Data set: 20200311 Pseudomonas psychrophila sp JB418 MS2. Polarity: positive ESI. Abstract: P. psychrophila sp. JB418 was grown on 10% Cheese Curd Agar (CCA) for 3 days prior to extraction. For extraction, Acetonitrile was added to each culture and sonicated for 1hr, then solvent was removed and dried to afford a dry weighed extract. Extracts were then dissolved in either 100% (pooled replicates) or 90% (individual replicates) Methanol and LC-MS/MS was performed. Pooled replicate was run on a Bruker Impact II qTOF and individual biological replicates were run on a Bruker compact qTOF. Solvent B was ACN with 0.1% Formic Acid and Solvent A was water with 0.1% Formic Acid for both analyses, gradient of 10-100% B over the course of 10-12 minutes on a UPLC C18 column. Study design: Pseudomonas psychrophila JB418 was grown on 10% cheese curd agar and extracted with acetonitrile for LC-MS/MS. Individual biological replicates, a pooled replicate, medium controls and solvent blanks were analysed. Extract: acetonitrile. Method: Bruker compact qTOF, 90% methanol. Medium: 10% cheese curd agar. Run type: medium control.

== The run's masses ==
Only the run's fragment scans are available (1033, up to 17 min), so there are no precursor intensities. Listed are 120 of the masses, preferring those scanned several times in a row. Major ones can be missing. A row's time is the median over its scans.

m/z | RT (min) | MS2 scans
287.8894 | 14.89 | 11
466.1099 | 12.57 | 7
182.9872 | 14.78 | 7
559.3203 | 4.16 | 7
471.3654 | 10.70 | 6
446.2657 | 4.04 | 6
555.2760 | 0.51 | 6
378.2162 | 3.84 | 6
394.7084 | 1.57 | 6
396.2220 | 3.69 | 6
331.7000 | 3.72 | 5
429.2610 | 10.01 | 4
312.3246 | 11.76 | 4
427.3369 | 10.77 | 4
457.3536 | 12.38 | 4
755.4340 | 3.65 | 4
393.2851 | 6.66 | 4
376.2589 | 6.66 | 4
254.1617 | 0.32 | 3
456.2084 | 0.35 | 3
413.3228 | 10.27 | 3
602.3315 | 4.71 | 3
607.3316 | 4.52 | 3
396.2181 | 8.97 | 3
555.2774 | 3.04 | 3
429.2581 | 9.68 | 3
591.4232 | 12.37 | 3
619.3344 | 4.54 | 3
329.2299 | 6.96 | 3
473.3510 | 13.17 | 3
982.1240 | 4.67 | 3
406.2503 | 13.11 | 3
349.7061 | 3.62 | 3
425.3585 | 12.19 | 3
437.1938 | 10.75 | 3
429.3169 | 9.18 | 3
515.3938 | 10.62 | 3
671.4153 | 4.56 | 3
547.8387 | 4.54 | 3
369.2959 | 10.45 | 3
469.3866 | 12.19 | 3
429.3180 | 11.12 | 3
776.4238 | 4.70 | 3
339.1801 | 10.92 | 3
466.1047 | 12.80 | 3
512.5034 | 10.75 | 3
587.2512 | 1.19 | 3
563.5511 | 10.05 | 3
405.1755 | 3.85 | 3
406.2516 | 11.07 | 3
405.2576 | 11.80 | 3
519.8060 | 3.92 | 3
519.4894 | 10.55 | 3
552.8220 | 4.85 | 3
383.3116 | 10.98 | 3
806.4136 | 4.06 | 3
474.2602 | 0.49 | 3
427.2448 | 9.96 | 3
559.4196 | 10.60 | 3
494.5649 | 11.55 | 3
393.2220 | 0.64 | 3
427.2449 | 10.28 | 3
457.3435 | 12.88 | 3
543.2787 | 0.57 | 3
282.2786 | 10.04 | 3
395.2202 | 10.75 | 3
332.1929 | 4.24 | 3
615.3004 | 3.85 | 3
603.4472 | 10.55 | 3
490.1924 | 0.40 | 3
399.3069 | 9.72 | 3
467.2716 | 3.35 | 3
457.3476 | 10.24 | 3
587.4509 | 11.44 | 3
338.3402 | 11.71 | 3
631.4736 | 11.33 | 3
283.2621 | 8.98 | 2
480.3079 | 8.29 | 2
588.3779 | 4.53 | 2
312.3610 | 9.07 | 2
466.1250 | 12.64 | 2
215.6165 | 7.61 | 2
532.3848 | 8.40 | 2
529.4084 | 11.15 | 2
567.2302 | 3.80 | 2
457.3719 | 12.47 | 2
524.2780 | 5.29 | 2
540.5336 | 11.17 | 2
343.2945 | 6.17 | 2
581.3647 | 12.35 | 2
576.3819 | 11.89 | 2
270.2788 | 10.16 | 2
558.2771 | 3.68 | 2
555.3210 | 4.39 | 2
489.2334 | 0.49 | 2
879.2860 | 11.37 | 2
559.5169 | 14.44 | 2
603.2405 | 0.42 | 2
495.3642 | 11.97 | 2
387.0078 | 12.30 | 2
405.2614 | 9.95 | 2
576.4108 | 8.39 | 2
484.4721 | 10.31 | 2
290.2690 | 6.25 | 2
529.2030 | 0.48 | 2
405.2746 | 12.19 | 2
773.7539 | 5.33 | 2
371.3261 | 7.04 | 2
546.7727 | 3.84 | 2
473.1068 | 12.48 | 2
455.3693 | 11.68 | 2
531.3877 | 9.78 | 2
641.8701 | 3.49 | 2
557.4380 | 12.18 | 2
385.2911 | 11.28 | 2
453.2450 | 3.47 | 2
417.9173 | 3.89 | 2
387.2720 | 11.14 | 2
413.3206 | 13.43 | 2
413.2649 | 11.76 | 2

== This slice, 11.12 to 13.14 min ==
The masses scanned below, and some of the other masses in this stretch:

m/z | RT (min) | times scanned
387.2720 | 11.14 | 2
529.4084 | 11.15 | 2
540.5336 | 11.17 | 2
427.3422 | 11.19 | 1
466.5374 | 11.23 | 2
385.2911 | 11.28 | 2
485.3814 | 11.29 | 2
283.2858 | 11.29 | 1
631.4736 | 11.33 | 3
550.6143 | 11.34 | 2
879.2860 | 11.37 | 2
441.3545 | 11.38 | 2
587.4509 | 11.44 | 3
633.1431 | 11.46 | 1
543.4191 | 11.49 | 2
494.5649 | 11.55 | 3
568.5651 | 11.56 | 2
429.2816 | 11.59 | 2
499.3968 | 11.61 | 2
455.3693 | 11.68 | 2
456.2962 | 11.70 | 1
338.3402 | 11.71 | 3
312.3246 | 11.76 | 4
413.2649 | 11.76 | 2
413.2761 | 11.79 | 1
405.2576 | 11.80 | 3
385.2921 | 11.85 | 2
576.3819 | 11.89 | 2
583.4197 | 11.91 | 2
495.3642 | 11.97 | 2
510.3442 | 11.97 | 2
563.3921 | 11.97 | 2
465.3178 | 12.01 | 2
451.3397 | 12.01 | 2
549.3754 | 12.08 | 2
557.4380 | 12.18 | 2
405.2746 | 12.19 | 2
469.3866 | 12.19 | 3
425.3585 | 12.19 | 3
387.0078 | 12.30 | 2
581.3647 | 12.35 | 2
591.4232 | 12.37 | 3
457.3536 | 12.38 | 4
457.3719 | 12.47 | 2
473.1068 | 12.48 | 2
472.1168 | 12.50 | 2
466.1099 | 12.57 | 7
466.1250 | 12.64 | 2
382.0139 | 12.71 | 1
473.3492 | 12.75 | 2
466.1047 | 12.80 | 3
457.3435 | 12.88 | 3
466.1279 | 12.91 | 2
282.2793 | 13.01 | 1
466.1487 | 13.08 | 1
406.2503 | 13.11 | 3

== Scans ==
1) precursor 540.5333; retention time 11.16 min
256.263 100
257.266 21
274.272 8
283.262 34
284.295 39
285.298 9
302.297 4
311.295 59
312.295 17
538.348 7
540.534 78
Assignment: Composition C34H70NO3+; not identified further. (p = 0.99).
Fragment ions: m/z 256.263 C16H34NO+; m/z 274.272 C16H36NO2+; m/z 283.262 C18H35O2+; m/z 284.295 C18H38NO+; m/z 311.295 C20H39O2+; m/z 540.534 C34H70NO3+ (precursor)

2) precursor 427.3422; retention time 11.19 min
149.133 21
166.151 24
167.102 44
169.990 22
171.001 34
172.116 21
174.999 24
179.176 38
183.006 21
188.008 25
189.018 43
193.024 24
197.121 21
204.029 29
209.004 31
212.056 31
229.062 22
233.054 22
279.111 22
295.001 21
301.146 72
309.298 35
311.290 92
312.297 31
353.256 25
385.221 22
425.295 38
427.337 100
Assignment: Small ions: 149.133 C11H17+. Formula: undetermined. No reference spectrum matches.

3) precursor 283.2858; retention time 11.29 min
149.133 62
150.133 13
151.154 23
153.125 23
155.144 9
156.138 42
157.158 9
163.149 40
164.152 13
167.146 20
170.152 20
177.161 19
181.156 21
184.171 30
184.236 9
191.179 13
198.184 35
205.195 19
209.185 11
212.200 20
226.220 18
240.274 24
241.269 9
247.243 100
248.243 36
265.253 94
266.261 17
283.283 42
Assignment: Formula: undetermined. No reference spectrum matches.

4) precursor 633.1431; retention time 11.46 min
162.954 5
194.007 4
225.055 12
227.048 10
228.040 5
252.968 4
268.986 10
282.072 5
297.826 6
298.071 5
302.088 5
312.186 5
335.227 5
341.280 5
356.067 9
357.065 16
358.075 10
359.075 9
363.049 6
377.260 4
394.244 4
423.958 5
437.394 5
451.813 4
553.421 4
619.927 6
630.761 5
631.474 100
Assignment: Tentative composition C27H30NaO16+.

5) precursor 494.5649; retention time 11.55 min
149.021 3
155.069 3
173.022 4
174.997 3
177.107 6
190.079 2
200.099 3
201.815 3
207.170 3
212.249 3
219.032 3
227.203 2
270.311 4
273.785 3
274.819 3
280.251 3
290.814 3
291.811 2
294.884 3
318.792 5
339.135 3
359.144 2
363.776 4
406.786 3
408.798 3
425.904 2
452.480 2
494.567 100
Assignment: Tentative composition C34H72N+.

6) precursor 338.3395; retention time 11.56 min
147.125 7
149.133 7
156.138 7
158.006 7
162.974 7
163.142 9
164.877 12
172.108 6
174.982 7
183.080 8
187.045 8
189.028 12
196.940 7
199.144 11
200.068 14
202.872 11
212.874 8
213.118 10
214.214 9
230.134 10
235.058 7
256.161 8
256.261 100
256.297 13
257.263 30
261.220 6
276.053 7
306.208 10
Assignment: Tentative composition C22H44NO+. A better scan would help confirm this. Some main peaks are unassigned, so the spectrum may be mixed.

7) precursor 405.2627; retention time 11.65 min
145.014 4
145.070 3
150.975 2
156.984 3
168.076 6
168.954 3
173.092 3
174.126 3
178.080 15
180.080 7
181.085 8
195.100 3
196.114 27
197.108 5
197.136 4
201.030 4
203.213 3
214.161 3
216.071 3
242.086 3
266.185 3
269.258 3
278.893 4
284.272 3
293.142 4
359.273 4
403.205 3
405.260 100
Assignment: Small ions: 173.092 C7H13N2O3+, 145.014 C5H5O5+. Formula: undetermined. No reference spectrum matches.

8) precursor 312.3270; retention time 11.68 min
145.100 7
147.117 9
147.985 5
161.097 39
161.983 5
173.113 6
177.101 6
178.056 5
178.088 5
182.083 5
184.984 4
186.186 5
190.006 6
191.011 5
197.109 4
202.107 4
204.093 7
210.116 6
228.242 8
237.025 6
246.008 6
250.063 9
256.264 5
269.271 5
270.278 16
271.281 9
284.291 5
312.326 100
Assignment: Tentative composition C20H42NO+.

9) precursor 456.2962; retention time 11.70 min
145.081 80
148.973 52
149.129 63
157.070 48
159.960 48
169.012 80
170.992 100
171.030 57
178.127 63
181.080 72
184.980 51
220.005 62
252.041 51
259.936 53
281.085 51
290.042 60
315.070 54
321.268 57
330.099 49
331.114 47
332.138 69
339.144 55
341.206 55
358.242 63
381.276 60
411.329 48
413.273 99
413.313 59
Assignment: Tentative composition C24H42NO7+.

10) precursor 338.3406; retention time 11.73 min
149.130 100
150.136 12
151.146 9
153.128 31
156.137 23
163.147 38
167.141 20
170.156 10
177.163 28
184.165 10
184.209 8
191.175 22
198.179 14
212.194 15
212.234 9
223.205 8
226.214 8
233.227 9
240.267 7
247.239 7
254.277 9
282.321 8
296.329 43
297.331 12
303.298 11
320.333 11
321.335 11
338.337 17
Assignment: Tentative composition C22H44NO+. A better scan would help confirm this. Some main peaks are unassigned, so the spectrum may be mixed.

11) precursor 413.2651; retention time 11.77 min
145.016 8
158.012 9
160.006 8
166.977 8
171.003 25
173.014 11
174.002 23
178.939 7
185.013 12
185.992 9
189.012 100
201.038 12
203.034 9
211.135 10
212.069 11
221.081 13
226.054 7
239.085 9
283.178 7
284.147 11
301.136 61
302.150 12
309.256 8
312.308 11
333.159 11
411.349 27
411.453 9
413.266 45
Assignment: Tentative composition C24H38NaO4+.

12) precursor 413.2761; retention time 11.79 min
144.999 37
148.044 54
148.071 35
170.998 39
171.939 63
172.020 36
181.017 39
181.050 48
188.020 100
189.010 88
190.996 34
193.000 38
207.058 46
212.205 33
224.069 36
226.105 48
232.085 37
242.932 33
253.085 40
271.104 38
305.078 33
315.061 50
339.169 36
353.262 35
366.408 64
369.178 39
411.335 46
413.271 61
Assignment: Tentative composition C20H37N4O5+. The call may need more than this one scan.

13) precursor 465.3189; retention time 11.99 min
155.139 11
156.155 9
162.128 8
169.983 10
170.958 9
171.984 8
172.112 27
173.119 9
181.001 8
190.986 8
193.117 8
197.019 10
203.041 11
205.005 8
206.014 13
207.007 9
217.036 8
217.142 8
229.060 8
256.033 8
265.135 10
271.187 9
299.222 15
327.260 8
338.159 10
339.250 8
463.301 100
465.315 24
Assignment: Small ions: 172.112 C12H14N+, 162.128 C11H16N+. Formula: undetermined. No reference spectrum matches.

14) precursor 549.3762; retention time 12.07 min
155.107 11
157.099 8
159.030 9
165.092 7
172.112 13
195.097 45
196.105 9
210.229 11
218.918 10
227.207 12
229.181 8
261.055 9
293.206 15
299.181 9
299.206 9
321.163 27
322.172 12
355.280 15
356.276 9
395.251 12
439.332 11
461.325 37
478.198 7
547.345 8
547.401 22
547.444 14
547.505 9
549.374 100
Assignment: Small ions: 172.112 C12H14N+, 155.107 C9H15O2+. Formula: undetermined. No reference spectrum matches.

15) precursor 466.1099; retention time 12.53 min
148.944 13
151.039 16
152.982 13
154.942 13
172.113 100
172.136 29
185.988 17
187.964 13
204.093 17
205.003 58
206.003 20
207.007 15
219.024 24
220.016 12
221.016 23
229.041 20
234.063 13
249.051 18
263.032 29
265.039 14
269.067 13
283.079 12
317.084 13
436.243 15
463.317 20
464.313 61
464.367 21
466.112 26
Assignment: Neutral losses: C8H13NO5 to 263.032. Small ions: 172.113 C12H14N+. Formula: undetermined. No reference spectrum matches.

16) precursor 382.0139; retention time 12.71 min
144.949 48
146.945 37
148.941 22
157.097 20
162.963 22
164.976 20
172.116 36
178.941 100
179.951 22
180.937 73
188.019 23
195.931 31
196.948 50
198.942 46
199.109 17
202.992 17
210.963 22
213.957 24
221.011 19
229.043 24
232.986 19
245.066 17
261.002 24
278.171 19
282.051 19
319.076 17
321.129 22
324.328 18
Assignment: Formula: undetermined. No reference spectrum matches.

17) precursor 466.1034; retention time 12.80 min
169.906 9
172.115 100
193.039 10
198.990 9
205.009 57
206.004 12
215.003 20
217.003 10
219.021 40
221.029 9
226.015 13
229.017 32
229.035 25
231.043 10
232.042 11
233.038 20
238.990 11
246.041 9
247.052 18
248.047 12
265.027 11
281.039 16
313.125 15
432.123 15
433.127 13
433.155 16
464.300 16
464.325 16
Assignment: Formula: undetermined. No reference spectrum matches.

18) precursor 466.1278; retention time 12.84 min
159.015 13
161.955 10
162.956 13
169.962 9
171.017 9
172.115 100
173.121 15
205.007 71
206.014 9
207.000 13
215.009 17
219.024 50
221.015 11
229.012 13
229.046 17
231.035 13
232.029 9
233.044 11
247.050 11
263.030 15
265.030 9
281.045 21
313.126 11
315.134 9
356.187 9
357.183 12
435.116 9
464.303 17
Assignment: Candidate ion formulas, none certain: C20H24N3O8S+, score 0.24. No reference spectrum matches.

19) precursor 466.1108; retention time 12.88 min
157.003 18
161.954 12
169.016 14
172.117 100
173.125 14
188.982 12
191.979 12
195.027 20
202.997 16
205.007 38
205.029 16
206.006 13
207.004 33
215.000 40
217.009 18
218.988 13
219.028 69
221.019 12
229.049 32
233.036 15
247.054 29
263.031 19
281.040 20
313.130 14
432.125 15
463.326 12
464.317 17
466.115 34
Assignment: Neutral losses: H2S to 432.125, C8H13NO5 to 263.031. Formula: undetermined. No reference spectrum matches.

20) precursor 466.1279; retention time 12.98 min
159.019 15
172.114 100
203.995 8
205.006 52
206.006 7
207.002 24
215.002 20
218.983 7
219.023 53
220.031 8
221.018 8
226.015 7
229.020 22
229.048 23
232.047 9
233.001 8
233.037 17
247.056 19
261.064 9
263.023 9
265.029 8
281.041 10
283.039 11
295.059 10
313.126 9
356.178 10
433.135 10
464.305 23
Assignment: Candidate ion formulas, none certain: C20H24N3O8S+, score 0.18. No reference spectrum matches.

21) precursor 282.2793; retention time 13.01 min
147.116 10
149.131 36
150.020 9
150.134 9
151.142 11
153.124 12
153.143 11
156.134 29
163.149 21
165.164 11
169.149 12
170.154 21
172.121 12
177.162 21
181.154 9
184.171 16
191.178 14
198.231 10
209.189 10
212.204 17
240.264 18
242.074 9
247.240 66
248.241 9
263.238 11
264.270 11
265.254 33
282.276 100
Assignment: Neutral losses: NH3 to 265.254. Small ions: 165.164 C12H21+. Formula: undetermined. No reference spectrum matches.

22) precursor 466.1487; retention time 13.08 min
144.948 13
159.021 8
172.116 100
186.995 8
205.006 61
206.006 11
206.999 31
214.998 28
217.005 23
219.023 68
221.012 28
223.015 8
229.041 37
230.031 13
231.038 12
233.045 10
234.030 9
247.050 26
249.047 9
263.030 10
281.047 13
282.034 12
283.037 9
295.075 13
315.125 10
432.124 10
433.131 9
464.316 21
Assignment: Candidate ion formulas, none certain: C17H28N3O10S+, score 0.16. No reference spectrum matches.

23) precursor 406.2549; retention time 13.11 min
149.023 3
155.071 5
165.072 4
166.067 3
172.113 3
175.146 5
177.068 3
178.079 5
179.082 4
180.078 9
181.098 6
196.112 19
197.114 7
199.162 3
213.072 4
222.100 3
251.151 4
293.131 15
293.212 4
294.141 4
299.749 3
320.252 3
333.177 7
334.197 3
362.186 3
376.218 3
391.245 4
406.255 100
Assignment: Small ions: 172.113 C12H14N+, 155.071 C8H11O3+. Formula: undetermined. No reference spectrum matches.

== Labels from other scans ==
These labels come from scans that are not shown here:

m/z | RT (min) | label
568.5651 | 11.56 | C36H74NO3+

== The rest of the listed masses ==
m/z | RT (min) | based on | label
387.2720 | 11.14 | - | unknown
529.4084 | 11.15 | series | likely an ethoxylated polymer, one of a series with steps of C2H4O
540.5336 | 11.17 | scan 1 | C34H70NO3+
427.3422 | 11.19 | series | likely an ethoxylated polymer, one of a series with steps of C2H4O
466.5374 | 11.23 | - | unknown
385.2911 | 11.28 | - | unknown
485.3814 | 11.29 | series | likely an ethoxylated polymer, one of a series with steps of C2H4O
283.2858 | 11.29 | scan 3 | unknown
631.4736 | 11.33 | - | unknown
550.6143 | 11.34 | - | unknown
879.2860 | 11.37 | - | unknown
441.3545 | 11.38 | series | likely an ethoxylated polymer, one of a series with steps of C2H4O
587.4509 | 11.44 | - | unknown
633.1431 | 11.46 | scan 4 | tentatively C27H30NaO16+
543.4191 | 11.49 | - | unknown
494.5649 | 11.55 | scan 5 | tentatively C34H72N+
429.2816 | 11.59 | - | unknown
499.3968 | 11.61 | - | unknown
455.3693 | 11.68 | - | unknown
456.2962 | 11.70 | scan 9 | tentatively C24H42NO7+
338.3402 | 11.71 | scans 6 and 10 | tentatively C22H44NO+ (the spectrum may be mixed)
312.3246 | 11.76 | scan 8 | tentatively C20H42NO+
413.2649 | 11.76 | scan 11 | tentatively C24H38NaO4+
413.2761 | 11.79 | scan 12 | tentatively C20H37N4O5+
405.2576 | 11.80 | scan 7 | unknown
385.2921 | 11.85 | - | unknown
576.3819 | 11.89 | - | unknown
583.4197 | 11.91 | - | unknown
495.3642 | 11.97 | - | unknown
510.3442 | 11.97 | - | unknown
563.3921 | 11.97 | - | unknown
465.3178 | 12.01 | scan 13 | unknown
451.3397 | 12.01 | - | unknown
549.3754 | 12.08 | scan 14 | unknown
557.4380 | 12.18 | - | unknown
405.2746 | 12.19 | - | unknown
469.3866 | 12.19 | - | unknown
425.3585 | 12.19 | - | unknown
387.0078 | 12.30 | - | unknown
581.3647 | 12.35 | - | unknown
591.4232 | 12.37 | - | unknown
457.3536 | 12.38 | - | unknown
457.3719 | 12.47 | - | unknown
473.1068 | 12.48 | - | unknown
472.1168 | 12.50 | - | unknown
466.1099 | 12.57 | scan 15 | unknown
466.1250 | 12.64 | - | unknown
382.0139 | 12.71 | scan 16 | unknown
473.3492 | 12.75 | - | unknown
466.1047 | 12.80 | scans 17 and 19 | unknown
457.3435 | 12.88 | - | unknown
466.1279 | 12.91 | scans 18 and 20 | unknown
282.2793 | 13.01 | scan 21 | unknown
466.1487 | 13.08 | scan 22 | unknown
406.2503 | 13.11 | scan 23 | unknown